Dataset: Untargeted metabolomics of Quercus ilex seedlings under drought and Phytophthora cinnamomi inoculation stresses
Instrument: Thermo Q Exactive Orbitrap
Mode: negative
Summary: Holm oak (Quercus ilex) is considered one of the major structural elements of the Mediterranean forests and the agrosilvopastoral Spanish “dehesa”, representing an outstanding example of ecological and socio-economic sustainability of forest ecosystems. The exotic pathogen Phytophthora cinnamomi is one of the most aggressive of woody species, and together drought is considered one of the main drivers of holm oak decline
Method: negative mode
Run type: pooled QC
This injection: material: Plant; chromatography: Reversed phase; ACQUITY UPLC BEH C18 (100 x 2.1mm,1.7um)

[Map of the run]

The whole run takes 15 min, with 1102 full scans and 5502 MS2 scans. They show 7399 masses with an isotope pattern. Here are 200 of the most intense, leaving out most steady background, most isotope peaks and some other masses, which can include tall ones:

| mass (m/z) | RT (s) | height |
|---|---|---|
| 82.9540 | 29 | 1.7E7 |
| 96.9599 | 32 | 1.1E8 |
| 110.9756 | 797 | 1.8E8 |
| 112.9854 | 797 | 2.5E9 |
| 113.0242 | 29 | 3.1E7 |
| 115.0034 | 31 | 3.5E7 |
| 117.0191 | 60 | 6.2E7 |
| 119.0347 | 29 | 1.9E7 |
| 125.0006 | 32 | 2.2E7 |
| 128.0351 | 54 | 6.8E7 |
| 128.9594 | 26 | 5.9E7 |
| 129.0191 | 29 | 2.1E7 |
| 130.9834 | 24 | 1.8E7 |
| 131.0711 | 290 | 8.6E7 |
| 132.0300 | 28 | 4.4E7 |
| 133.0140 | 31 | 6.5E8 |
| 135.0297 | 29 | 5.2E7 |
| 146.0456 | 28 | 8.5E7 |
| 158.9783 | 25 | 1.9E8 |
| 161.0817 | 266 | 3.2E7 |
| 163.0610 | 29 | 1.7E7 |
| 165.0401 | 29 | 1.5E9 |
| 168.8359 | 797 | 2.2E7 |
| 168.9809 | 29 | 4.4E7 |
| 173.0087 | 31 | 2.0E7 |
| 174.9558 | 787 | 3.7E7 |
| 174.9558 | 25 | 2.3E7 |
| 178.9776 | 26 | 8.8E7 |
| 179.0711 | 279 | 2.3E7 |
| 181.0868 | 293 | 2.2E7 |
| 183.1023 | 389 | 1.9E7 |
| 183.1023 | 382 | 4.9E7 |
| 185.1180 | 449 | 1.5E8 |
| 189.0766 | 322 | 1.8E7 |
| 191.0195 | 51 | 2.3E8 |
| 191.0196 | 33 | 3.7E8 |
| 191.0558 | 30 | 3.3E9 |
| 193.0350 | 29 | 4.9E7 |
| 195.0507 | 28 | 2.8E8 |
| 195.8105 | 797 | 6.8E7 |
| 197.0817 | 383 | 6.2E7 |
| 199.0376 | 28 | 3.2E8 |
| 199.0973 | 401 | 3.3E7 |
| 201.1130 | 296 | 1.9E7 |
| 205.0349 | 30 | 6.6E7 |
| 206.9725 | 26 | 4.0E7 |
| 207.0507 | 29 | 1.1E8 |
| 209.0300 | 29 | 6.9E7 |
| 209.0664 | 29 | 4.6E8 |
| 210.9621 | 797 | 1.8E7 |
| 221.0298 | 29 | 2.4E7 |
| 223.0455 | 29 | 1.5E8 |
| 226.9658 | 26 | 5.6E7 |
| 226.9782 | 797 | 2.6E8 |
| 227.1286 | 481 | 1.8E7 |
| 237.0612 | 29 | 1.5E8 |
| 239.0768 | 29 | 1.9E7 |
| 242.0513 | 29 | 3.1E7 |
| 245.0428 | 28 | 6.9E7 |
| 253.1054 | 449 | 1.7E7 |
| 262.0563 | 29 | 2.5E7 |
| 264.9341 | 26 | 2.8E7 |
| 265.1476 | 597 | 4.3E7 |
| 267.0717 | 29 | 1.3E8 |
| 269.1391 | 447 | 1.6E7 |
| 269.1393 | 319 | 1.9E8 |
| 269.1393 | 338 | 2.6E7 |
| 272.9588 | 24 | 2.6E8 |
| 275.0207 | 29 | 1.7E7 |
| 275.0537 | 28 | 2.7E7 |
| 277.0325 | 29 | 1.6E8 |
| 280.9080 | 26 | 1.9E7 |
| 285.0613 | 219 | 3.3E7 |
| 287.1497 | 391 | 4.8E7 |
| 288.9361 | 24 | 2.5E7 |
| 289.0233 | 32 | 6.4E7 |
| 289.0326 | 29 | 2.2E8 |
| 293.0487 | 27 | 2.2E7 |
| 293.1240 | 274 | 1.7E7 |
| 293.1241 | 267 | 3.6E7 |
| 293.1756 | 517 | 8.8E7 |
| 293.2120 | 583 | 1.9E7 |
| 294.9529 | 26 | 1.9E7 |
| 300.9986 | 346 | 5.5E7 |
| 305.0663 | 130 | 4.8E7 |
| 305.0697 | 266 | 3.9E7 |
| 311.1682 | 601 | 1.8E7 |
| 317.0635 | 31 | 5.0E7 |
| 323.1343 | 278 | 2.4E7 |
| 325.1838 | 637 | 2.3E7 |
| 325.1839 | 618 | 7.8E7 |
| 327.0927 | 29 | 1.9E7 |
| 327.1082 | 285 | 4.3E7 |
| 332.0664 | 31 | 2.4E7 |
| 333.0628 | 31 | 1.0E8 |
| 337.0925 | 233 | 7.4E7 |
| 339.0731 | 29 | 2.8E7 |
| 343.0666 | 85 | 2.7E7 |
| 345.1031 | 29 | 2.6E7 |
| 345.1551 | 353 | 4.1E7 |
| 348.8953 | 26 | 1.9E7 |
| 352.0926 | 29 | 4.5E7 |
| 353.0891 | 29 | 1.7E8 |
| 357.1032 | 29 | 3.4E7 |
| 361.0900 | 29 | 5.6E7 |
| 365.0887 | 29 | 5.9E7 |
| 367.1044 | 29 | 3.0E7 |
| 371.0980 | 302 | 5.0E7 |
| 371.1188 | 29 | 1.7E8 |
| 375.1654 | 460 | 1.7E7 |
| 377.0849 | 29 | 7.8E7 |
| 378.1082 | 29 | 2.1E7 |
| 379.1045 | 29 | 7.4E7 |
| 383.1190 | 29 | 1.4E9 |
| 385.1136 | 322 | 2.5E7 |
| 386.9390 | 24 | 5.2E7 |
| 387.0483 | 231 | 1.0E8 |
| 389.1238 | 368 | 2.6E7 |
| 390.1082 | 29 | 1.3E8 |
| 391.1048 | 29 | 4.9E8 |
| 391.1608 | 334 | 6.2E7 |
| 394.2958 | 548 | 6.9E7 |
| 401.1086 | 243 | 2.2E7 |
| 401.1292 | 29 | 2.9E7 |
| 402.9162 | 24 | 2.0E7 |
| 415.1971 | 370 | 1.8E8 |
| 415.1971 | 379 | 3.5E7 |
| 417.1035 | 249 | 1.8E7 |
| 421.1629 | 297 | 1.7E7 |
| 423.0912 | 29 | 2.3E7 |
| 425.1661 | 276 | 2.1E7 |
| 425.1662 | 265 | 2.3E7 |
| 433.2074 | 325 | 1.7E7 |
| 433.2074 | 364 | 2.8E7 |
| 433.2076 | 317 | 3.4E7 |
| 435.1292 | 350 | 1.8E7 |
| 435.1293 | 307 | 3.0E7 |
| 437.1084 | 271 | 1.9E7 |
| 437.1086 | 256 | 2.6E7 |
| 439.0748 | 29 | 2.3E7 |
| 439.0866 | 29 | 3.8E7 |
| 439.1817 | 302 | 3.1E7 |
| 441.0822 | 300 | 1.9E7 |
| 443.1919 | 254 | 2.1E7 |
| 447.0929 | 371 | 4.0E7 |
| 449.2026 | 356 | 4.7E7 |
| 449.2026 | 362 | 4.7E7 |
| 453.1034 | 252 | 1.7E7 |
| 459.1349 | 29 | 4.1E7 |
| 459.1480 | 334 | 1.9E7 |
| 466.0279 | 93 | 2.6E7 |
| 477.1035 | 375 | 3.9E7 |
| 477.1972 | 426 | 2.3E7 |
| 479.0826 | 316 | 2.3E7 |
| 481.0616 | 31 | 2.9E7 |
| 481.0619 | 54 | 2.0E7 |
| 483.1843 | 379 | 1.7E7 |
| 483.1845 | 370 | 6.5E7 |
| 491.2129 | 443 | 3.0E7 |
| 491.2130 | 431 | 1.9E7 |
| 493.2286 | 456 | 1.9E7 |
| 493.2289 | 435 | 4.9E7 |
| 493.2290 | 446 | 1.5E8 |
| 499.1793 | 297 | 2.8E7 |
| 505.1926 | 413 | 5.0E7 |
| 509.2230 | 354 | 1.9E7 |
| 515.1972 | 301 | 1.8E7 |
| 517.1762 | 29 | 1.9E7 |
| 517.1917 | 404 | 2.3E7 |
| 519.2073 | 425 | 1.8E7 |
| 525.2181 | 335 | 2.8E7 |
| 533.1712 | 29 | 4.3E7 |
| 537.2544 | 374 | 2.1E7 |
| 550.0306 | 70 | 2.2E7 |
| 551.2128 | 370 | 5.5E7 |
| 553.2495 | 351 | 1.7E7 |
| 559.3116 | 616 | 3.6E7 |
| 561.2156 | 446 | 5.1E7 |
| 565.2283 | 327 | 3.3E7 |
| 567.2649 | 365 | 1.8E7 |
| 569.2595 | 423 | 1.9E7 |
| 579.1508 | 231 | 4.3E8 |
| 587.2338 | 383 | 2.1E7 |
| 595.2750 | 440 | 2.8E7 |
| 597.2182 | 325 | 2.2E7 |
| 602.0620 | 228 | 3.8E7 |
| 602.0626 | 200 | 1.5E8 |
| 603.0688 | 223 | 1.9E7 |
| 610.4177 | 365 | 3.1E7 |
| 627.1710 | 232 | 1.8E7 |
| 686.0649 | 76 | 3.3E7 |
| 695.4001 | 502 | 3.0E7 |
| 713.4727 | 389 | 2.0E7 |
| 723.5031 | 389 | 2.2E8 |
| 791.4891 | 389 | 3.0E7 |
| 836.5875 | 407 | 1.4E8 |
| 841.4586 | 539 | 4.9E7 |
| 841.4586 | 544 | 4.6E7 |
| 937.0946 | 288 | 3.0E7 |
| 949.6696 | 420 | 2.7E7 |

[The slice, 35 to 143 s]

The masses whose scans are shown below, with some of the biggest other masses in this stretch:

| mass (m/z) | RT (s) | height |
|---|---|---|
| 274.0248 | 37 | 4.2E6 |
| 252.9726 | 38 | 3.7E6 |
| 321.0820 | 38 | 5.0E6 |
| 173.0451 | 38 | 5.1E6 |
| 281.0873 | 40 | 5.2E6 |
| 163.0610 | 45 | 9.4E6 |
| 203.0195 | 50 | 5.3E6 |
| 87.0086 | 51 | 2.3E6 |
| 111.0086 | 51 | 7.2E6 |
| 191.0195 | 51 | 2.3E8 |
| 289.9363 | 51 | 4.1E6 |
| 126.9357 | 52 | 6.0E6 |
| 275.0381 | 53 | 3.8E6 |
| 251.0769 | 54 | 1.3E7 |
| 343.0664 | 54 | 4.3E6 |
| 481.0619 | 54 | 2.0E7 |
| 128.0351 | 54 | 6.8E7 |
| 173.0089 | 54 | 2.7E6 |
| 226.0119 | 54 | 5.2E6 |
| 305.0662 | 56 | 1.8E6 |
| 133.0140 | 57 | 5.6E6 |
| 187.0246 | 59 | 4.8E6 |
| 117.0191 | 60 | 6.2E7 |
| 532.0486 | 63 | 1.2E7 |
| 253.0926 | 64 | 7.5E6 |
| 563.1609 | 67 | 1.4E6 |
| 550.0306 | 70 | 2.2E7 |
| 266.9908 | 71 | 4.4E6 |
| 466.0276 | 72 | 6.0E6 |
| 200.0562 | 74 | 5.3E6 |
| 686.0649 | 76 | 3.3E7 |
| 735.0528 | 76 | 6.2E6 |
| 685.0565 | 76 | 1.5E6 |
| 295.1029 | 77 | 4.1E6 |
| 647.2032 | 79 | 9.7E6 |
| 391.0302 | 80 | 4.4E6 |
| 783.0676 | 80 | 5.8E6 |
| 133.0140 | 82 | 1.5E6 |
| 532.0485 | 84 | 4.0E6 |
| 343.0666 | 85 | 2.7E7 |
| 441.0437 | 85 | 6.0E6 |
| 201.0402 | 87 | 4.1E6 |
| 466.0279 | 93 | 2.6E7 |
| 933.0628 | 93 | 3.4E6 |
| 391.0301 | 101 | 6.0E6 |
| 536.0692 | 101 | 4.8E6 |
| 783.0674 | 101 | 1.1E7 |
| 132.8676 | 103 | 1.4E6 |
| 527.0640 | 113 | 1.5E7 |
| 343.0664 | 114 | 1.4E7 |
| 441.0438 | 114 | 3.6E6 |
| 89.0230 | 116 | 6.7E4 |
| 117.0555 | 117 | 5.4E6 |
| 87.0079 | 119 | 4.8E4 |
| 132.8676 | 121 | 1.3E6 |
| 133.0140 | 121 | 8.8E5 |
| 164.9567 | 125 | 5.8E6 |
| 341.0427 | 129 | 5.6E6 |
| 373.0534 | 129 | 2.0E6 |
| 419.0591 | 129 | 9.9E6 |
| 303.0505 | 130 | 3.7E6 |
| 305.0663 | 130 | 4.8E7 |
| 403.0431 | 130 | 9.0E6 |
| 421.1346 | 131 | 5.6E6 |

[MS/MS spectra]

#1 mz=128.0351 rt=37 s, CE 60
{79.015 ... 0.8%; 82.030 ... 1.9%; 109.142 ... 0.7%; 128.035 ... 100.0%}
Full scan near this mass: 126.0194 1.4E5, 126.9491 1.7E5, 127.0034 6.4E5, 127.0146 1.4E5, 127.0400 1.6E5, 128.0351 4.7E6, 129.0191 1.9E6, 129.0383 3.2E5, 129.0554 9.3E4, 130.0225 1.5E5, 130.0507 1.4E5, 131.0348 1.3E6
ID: Ion formula C5H6NO3-; adduct and structure open.
Peak formulas, by exact mass: m/z 128.035 C5H6NO3- precursor; m/z 82.030 C4H4NO-

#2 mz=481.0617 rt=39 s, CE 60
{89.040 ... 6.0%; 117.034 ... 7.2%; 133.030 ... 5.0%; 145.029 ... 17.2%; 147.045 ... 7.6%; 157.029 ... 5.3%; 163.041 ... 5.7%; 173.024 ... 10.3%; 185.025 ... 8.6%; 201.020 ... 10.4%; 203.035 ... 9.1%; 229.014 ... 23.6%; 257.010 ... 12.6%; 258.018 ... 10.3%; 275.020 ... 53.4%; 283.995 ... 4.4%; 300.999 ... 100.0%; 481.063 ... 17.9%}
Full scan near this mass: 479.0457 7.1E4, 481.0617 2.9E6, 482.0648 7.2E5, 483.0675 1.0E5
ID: Ion C20H17O14-, likely [M-H]- of C20H18O14; structure open. Class: Tannins.
Peak formulas, by exact mass: m/z 481.063 C20H17O14- precursor; m/z 275.020 C13H7O7-; m/z 203.035 C11H7O4-; m/z 163.041 C9H7O3-; m/z 147.045 C9H7O2-; m/z 145.029 C9H5O2-; m/z 133.030 C8H5O2-; m/z 117.034 C8H5O-; m/z 89.040 C7H5-

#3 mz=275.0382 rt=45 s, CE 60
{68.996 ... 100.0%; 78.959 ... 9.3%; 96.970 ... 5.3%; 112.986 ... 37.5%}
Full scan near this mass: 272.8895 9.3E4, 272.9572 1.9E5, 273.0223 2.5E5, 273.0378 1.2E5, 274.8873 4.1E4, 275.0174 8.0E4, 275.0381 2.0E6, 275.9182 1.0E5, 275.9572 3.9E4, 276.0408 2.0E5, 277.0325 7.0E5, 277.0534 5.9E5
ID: Ion formula C8H12NaO9-; adduct and structure open. This ion alone may not settle the call.
Peak formulas, by exact mass: m/z 112.986 C2H2NaO4-; m/z 68.996 CH2NaO2-

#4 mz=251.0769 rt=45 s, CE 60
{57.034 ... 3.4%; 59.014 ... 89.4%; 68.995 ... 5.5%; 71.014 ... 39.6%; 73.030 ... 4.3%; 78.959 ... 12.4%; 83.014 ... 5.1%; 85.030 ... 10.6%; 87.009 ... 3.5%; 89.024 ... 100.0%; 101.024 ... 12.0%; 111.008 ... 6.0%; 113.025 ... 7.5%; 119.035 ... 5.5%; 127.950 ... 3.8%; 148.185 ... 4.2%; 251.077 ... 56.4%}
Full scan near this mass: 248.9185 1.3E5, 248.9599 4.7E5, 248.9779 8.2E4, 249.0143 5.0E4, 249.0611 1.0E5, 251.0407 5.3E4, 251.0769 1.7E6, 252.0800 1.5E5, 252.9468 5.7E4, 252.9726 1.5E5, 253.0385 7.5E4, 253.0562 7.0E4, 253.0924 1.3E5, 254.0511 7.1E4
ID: Ion formula C9H15O8-; adduct and structure open.
Peak formulas, by exact mass: m/z 251.077 C9H15O8- precursor; m/z 119.035 C4H7O4-; m/z 113.025 C5H5O3-; m/z 111.008 C5H3O3-; m/z 101.024 C4H5O3-; m/z 89.024 C3H5O3-; m/z 85.030 C4H5O2-; m/z 83.014 C4H3O2-; m/z 73.030 C3H5O2-; m/z 71.014 C3H3O2-; m/z 59.014 C2H3O2-

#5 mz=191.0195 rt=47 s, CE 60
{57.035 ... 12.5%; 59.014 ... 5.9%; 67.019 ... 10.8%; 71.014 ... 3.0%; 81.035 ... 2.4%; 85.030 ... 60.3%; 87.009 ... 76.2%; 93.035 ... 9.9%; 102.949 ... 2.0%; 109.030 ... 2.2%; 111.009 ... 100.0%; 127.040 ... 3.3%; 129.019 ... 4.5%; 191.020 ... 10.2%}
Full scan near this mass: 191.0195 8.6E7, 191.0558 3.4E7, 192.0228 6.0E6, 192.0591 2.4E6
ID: Citric acid, C6H8O7, [M-H]-, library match (level 2). SMILES OC(=O)CC(O)(CC(=O)O)C(=O)O. (Organic acids and derivatives / Carboxylic acids and derivatives).
Peak formulas, by exact mass: m/z 191.020 C6H7O7- precursor; m/z 129.019 C5H5O4-; m/z 111.009 C5H3O3-; m/z 87.009 C3H3O3-; m/z 85.030 C4H5O2-; m/z 67.019 C4H3O-; m/z 59.014 C2H3O2- acetate or sugar cross-ring ion; m/z 57.035 C3H5O-

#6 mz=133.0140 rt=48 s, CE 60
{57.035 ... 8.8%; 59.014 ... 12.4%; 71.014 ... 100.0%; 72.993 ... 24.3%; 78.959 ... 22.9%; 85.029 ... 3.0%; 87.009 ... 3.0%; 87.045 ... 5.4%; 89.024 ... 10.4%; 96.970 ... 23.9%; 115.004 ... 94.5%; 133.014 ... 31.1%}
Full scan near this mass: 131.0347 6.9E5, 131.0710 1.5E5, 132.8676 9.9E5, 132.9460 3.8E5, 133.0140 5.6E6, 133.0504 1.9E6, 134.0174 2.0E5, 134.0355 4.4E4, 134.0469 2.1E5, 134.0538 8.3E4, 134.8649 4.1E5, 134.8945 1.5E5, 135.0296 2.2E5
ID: Malic acid, C4H6O5, [M-H]-, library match (level 2). SMILES O=C(O)CC(O)C(=O)O. Compound class: Organic acids and derivatives > Hydroxy acids and derivatives.
Peak formulas, by exact mass: m/z 133.014 C4H5O5- precursor; m/z 115.004 C4H3O4-; m/z 89.024 C3H5O3-; m/z 87.009 C3H3O3-; m/z 72.993 C2HO3-; m/z 71.014 C3H3O2-; m/z 59.014 C2H3O2- acetate or sugar cross-ring ion

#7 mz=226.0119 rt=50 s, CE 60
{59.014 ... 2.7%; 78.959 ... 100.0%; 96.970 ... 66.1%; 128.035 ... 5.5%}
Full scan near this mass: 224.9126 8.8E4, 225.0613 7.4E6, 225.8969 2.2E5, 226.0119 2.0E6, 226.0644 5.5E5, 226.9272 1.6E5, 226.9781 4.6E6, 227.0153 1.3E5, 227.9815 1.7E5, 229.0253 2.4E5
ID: Ion C5H9NO7P-, likely [M-H]- of C5H10NO7P; structure open. Class: Carboxylic acids and derivatives.
Peak formulas, by exact mass: m/z 128.035 C5H6NO3-; m/z 96.970 H2O4P-; m/z 78.959 O3P-
Structure candidates for C5H10NO7P [M-H]-, most likely first: gamma-Glutamyl phosphate, NC(CCC(=O)OP(=O)(O)O)C(=O)O 0.29; something else 0.71

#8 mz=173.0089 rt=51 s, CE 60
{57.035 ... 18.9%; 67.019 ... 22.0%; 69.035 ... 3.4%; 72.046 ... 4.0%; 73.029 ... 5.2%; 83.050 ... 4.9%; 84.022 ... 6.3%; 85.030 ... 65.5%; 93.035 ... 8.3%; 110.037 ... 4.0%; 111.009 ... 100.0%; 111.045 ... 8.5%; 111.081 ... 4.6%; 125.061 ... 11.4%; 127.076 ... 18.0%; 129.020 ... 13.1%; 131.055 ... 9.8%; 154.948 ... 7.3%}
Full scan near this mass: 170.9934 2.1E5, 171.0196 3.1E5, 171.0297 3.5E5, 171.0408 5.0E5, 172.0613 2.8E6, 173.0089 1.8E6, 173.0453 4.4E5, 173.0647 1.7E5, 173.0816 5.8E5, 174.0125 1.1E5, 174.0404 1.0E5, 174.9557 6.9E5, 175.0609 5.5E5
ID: Ion formula C6H5O6-; adduct and structure open. Class: Carboxylic acids and derivatives.
Peak formulas, by exact mass: m/z 129.020 C5H5O4-; m/z 111.009 C5H3O3-; m/z 85.030 C4H5O2-; m/z 73.029 C3H5O2-; m/z 67.019 C4H3O-; m/z 57.035 C3H5O-

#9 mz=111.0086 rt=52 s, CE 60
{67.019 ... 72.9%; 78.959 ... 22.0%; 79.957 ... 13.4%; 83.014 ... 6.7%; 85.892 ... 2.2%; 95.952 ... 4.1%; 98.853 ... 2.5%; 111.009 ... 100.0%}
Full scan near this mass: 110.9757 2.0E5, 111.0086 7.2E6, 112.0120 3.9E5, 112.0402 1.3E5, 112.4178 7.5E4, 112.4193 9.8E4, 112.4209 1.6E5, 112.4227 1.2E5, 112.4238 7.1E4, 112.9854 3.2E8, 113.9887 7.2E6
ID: Ion formula C5H3O3-; adduct and structure open. Possibly formed in the source.
Peak formulas, by exact mass: m/z 111.009 C5H3O3- precursor; m/z 83.014 C4H3O2-; m/z 67.019 C4H3O-

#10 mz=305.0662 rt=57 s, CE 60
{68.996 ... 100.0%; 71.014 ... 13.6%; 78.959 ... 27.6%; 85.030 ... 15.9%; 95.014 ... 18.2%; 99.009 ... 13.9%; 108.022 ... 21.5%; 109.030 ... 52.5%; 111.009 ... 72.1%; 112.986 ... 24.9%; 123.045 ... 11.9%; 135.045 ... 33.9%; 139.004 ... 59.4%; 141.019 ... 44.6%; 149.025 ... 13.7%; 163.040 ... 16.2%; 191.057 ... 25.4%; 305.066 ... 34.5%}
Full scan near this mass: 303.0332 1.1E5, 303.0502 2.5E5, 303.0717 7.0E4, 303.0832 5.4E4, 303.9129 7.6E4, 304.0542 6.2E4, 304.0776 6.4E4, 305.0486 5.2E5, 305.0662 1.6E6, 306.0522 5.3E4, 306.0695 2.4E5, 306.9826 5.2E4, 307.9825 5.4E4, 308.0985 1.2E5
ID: Ion C15H13O7-, likely [M-H]- of C15H14O7; structure open.
Peak formulas, by exact mass: m/z 305.066 C15H13O7- precursor; m/z 163.040 C9H7O3-; m/z 149.025 C8H5O3-; m/z 141.019 C6H5O4-; m/z 135.045 C8H7O2-; m/z 123.045 C7H7O2-; m/z 111.009 C5H3O3-; m/z 109.030 C6H5O2-; m/z 108.022 C6H4O2-•; m/z 99.009 C4H3O3-; m/z 95.014 C5H3O2-; m/z 85.030 C4H5O2-; m/z 71.014 C3H3O2-
Structure candidates for C15H14O7 [M-H]-, most likely first: Oc1ccc(C2Oc3cc(O)c(O)c(O)c3CC2O)cc1O 0.13; Oc1ccc(C2CC(O)c3c(O)cc(O)c(O)c3O2)cc1O (in silico) 0.10; Oc1ccc(C2Oc3c(O)c(O)cc(O)c3CC2O)cc1O (in silico) 0.03; something else 0.74

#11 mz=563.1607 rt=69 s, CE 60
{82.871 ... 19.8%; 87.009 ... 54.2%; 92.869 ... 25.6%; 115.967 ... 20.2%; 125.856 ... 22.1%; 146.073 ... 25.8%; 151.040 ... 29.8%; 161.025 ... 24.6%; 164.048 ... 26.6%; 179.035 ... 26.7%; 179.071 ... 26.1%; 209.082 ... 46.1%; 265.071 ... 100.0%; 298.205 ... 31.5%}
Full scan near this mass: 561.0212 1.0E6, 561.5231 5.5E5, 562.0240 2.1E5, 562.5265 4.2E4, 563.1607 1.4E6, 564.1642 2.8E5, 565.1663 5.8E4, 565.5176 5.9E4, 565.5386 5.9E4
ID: Tentative composition C23H31O16-. A better scan would help confirm this.
Peak formulas, by exact mass: m/z 265.071 C13H13O6-; m/z 209.082 C11H13O4-; m/z 179.071 C10H11O3-; m/z 179.035 C9H7O4-; m/z 164.048 C9H8O3-•; m/z 161.025 C9H5O3-; m/z 151.040 C8H7O3-; m/z 146.073 C10H10O-•; m/z 87.009 C3H3O3-

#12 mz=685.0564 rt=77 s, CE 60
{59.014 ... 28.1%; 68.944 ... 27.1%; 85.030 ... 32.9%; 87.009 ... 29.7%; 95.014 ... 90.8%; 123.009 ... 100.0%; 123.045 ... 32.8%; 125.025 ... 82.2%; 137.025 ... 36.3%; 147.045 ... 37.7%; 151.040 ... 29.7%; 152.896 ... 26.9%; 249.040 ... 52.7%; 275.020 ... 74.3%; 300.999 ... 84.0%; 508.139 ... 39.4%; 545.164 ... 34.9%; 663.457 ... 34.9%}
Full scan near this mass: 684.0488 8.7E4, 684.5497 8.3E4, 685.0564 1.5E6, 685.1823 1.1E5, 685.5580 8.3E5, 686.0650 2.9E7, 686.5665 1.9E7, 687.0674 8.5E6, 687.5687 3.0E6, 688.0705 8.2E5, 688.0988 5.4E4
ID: Small ions: 125.025 C6H5O3-, 95.014 C5H3O2-, 87.009 C3H3O3-, 85.030 C4H5O2-, 59.014 C2H3O2-. Formula: undetermined. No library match.

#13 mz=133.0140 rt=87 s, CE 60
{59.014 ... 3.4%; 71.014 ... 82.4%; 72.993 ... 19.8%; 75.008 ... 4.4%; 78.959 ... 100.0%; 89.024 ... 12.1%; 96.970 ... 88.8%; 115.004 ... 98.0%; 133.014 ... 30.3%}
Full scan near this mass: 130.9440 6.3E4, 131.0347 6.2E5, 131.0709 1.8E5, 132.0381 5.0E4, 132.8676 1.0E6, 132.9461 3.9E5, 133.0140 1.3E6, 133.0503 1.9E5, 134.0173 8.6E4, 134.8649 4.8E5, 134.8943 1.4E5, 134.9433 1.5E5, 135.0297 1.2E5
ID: Ion formula C4H5O5-; adduct and structure open. The spectrum may be mixed.
Peak formulas, by exact mass: m/z 133.014 C4H5O5- precursor; m/z 115.004 C4H3O4-; m/z 89.024 C3H5O3-; m/z 75.008 C2H3O3-; m/z 72.993 C2HO3-; m/z 71.014 C3H3O2-

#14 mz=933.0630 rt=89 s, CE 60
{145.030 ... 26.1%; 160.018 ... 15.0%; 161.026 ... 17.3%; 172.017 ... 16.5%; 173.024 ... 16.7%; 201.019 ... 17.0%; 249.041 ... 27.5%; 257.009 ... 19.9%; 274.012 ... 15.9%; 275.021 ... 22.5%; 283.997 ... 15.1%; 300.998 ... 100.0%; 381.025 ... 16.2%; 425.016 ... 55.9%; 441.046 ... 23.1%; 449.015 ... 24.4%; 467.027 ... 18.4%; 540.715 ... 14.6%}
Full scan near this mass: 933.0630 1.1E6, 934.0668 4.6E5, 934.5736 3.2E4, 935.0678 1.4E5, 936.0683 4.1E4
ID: Tentatively O=C1Oc2cc3c(c(O)c2O)-c2c(cc(O)c(O)c2O)C(=O)OC2C(O)OC4COC(=O)c5cc(c(O)c(O)c5-c5c(cc(O)c(O)c5O)C(=O)OC4C2OC3=O)Oc2c1cc(O)c(O)c2O or a related isomer (C41H26O26, [M-H]-). Class: Tannins.
Peak formulas, by exact mass: m/z 441.046 C21H13O11-; m/z 249.041 C12H9O6-; m/z 145.030 C9H5O2-

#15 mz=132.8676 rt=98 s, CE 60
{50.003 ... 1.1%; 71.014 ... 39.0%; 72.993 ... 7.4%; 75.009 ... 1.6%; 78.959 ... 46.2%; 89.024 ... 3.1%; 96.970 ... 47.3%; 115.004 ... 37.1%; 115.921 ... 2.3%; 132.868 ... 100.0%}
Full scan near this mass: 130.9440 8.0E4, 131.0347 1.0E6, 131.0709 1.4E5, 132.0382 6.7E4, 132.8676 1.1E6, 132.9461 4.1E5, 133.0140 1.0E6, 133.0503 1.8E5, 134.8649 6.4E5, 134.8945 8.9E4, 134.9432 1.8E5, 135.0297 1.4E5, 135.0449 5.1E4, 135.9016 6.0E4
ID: Formula: undetermined. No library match. The spectrum may be mixed.

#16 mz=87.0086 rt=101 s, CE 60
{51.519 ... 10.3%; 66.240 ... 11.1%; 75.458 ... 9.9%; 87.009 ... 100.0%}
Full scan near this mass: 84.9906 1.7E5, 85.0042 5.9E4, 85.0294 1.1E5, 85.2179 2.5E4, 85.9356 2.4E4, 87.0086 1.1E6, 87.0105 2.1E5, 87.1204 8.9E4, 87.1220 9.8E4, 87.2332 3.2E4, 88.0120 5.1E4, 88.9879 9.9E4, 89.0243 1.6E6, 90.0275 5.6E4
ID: Ion formula C3H3O3-; adduct and structure open. Possibly formed in the source.

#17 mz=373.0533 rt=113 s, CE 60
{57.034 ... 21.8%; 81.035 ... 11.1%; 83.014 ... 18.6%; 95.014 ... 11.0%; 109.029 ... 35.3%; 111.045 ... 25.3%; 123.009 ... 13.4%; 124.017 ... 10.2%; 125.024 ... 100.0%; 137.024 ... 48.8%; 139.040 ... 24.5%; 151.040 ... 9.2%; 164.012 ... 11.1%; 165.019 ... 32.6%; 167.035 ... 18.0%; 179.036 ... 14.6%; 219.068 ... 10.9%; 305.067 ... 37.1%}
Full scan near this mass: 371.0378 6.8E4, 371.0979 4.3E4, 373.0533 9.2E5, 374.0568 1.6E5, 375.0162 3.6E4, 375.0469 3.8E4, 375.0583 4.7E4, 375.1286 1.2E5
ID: Likely Epigallocatechin, Oc1cc(O)c2c(c1)OC(c1cc(O)c(O)c(O)c1)C(O)C2 (C15H14O7, [M-H+HCOONa]-). This ion alone may not settle the call.
Peak formulas, by exact mass: m/z 305.067 C15H13O7-; m/z 179.036 C9H7O4- from *C1Oc2cc(O)cc(O)c2CC1O; m/z 167.035 C8H7O4-; m/z 165.019 C8H5O4-; m/z 151.040 C8H7O3-; m/z 139.040 C7H7O3-; m/z 137.024 C7H5O3-; m/z 125.024 C6H5O3- from *c1cc(O)c(O)c(O)c1; m/z 124.017 C6H4O3-•; m/z 111.045 C6H7O2-; m/z 109.029 C6H5O2-; m/z 95.014 C5H3O2-; m/z 83.014 C4H3O2-; m/z 81.035 C5H5O-; m/z 57.034 C3H5O-

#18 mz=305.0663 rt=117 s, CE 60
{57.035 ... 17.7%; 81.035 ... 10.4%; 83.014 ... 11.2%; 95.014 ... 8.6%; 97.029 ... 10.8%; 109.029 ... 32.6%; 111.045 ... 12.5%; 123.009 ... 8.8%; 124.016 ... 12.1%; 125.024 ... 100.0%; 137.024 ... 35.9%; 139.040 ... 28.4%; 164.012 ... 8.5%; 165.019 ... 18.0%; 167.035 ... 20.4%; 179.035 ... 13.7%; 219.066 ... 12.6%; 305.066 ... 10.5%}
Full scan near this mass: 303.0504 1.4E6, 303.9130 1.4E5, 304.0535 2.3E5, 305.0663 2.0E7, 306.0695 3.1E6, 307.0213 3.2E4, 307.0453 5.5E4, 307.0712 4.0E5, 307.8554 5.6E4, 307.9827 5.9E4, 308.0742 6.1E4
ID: Comes out with scan 17, and the two masses fit one molecule, C15H14O7, as [M-H+HCOONa]- there and [M-H]- here. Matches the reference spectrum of Epigallocatechin. Formula C15H14O7, ion [M-H]-, structure Oc1cc(O)c2c(c1)OC(c1cc(O)c(O)c(O)c1)C(O)C2.
Peak formulas, by exact mass: m/z 305.066 C15H13O7- precursor; m/z 219.066 C12H11O4-; m/z 179.035 C9H7O4- from *C1Oc2cc(O)cc(O)c2CC1O; m/z 167.035 C8H7O4-; m/z 165.019 C8H5O4-; m/z 139.040 C7H7O3-; m/z 137.024 C7H5O3-; m/z 125.024 C6H5O3- from *c1cc(O)c(O)c(O)c1; m/z 124.016 C6H4O3-•; m/z 111.045 C6H7O2-; m/z 109.029 C6H5O2-; m/z 97.029 C5H5O2-; m/z 95.014 C5H3O2-; m/z 83.014 C4H3O2-; m/z 81.035 C5H5O-; m/z 57.035 C3H5O-

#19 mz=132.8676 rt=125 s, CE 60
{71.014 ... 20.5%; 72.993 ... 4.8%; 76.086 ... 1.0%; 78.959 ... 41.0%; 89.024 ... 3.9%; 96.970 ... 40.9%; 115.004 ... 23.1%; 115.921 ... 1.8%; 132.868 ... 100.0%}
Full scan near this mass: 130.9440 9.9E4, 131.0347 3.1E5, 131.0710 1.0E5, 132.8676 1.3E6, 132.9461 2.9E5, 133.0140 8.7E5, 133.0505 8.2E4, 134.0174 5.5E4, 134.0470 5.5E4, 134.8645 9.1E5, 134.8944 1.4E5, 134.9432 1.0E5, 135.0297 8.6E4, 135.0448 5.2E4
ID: Formula: undetermined. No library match.

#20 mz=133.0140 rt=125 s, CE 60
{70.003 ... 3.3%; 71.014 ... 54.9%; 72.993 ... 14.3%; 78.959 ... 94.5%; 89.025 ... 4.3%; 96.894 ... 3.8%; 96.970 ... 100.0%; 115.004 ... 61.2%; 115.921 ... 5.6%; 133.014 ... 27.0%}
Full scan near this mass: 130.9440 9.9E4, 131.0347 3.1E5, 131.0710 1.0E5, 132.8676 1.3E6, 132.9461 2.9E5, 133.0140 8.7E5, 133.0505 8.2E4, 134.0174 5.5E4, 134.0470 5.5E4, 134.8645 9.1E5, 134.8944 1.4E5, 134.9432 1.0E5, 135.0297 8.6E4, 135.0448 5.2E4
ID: Ion formula C4H5O5-; adduct and structure open. The spectrum may be mixed.

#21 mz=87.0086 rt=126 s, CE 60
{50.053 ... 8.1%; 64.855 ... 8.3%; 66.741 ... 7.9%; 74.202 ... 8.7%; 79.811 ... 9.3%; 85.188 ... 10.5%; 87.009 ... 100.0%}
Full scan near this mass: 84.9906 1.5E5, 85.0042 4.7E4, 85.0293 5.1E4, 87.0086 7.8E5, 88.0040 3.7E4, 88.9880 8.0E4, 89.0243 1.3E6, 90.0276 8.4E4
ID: Ion formula C3H3O3-; adduct and structure open. A better scan would help confirm this.

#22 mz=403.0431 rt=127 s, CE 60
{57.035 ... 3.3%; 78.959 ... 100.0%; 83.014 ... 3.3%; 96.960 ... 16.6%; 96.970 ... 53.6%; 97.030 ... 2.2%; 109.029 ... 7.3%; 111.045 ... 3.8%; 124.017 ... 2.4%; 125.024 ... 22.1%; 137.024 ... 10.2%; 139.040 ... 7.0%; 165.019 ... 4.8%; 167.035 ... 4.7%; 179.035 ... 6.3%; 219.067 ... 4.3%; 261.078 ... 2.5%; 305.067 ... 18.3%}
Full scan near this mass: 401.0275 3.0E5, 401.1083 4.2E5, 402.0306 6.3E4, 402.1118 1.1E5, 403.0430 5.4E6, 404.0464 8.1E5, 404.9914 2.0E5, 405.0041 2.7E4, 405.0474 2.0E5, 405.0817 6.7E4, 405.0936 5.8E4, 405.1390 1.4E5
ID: Ion C15H16O11P-, likely [M-H]- of C15H17O11P; structure open.
Peak formulas, by exact mass: m/z 305.067 C15H13O7-; m/z 219.067 C12H11O4-; m/z 179.035 C9H7O4-; m/z 167.035 C8H7O4-; m/z 165.019 C8H5O4-; m/z 139.040 C7H7O3-; m/z 137.024 C7H5O3-; m/z 125.024 C6H5O3-; m/z 109.029 C6H5O2-; m/z 96.970 H2O4P-; m/z 78.959 O3P-

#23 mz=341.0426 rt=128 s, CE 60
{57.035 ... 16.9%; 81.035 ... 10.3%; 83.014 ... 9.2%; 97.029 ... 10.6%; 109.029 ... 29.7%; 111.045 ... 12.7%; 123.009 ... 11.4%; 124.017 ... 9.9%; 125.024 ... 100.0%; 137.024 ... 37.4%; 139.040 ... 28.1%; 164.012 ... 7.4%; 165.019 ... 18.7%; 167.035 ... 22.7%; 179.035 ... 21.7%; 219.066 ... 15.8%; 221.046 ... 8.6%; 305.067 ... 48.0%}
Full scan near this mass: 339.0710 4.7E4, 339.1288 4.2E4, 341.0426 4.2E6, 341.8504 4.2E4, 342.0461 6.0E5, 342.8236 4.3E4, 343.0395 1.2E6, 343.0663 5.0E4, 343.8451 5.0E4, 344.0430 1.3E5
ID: This mass peaks at the same time as that of scan 17, and the two masses fit one molecule, C15H14O7, as [M-H+HCOONa]- there and [M+Cl]- here. [M+Cl]- of C15H14O7; probably Epigallocatechin, Oc1cc(O)c2c(c1)OC(c1cc(O)c(O)c(O)c1)C(O)C2 or a near isomer.
Peak formulas, by exact mass: m/z 305.067 C15H13O7-; m/z 221.046 C11H9O5-; m/z 219.066 C12H11O4-; m/z 179.035 C9H7O4-; m/z 167.035 C8H7O4-; m/z 165.019 C8H5O4-; m/z 139.040 C7H7O3-; m/z 137.024 C7H5O3-; m/z 125.024 C6H5O3-; m/z 111.045 C6H7O2-; m/z 109.029 C6H5O2-; m/z 97.029 C5H5O2-; m/z 83.014 C4H3O2-; m/z 81.035 C5H5O-; m/z 57.035 C3H5O-
Structure candidates for C15H14O7 [M+Cl]-, most likely first: Epigallocatechin, Oc1cc(O)c2c(c1)OC(c1cc(O)c(O)c(O)c1)C(O)C2 0.49; Oc1cc(O)c2c(c1)OC(c1ccc(O)c(O)c1O)C(O)C2 0.07; Oc1cc(O)c(C2Oc3cc(O)cc(O)c3CC2O)c(O)c1 0.06; 1,3-bis(2,4,6-trihydroxyphenyl)propan-2-one, O=C(Cc1c(O)cc(O)cc1O)Cc1c(O)cc(O)cc1O 0.04; something else 0.34

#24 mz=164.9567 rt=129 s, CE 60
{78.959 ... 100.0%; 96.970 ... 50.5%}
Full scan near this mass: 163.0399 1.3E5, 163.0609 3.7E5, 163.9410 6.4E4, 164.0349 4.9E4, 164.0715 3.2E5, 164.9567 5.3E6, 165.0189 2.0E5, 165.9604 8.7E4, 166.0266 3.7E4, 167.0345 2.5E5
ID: Tentatively dihydroxymethyl dihydrogen phosphate, O=P(O)(O)OC(O)O or a related isomer (CH5O6P, [M+Na-2H]-). This ion alone may not settle the call.
Peak formulas, by exact mass: m/z 96.970 H2O4P-; m/z 78.959 O3P-

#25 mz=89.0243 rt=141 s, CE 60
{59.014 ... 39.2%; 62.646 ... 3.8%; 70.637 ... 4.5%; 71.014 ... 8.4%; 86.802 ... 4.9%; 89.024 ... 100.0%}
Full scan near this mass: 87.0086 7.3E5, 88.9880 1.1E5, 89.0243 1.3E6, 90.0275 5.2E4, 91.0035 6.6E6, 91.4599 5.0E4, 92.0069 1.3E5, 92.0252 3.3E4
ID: Ion formula C3H5O3-; adduct and structure open. Class: Organooxygen compounds. Possibly formed in the source.
Peak formulas, by exact mass: m/z 89.024 C3H5O3- precursor; m/z 71.014 C3H3O2-; m/z 59.014 C2H3O2-

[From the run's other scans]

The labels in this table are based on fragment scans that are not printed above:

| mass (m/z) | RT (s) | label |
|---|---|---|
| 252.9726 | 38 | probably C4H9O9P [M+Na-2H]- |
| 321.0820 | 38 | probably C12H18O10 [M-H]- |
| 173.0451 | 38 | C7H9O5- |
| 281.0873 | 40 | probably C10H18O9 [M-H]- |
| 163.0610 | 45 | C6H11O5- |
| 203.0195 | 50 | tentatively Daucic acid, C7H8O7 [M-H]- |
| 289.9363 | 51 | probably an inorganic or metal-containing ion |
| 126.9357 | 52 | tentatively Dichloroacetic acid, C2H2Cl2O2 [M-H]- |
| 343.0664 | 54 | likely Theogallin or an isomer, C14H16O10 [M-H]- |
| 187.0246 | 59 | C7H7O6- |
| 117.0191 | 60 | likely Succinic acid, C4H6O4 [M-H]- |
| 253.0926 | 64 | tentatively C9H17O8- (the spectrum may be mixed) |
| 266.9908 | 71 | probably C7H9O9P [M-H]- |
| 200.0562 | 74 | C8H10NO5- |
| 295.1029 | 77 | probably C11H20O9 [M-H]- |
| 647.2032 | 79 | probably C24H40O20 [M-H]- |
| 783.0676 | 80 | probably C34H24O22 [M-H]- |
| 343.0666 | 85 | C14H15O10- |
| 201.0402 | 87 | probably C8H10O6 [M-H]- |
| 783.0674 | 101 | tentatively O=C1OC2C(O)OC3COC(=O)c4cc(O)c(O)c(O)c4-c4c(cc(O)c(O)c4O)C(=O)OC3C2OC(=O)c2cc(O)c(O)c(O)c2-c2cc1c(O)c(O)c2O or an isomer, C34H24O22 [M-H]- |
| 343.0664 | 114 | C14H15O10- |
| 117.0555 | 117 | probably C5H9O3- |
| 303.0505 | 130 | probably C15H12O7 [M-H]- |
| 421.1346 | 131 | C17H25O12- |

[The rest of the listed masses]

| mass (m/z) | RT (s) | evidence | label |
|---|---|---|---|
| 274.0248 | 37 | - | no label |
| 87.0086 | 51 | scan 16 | probably C3H3O3- |
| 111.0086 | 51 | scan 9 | C5H3O3- |
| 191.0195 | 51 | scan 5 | putatively Citric acid, C6H8O7 [M-H]- |
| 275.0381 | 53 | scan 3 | probably C8H12NaO9- |
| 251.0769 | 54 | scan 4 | C9H15O8- |
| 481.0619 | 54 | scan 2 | probably C20H18O14 [M-H]- |
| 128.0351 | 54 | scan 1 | C5H6NO3- |
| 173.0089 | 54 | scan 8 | C6H5O6- |
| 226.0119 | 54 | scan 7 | probably C5H10NO7P [M-H]- |
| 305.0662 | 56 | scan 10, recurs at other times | probably C15H14O7 [M-H]- (perhaps background, or a peak's tail) |
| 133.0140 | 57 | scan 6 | putatively Malic acid, C4H6O5 [M-H]- |
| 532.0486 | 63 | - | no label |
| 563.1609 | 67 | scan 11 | tentatively C23H31O16- |
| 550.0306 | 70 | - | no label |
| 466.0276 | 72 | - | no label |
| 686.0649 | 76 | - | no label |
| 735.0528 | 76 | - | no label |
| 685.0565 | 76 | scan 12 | no label |
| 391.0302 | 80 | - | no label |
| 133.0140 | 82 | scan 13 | C4H5O5- (the spectrum may be mixed) |
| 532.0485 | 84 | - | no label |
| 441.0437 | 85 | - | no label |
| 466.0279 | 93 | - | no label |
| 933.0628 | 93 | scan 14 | tentatively O=C1Oc2cc3c(c(O)c2O)-c2c(cc(O)c(O)c2O)C(=O)OC2C(O)OC4COC(=O)c5cc(c(O)c(O)c5-c5c(cc(O)c(O)c5O)C(=O)OC4C2OC3=O)Oc2c1cc(O)c(O)c2O or an isomer, C41H26O26 [M-H]- |
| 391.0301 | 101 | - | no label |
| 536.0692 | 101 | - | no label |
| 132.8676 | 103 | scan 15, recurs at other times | no label (perhaps background, or a peak's tail) |
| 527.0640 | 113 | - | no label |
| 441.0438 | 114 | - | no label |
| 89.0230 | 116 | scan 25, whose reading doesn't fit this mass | no label |
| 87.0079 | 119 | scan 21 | probably C3H3O3- |
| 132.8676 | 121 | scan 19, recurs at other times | no label (perhaps background, or a peak's tail) |
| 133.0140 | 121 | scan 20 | probably C4H5O5- (the spectrum may be mixed) |
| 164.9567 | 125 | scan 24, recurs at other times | tentatively dihydroxymethyl dihydrogen phosphate or an isomer, CH5O6P [M+Na-2H]- (perhaps background, or a peak's tail) |
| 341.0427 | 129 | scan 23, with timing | probably [M+Cl]- of the molecule that gives 305.0663 (putatively Epigallocatechin) |
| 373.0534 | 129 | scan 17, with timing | probably [M-H+HCOONa]- of the molecule that gives 305.0663 (putatively Epigallocatechin) |
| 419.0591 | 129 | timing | probably [M+CF3COO]- of the molecule that gives 305.0663 (putatively Epigallocatechin) |
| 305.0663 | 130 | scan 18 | putatively Epigallocatechin, C15H14O7 [M-H]- |
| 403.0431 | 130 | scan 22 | probably C15H17O11P [M-H]- |

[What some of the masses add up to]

- At 130 s, 4 masses probably come from one molecule, putatively Epigallocatechin (C15H14O7): 305.0663 [M-H]-, 341.0427 [M+Cl]-, 373.0534 [M-H+HCOONa]- and 419.0591 [M+CF3COO]-.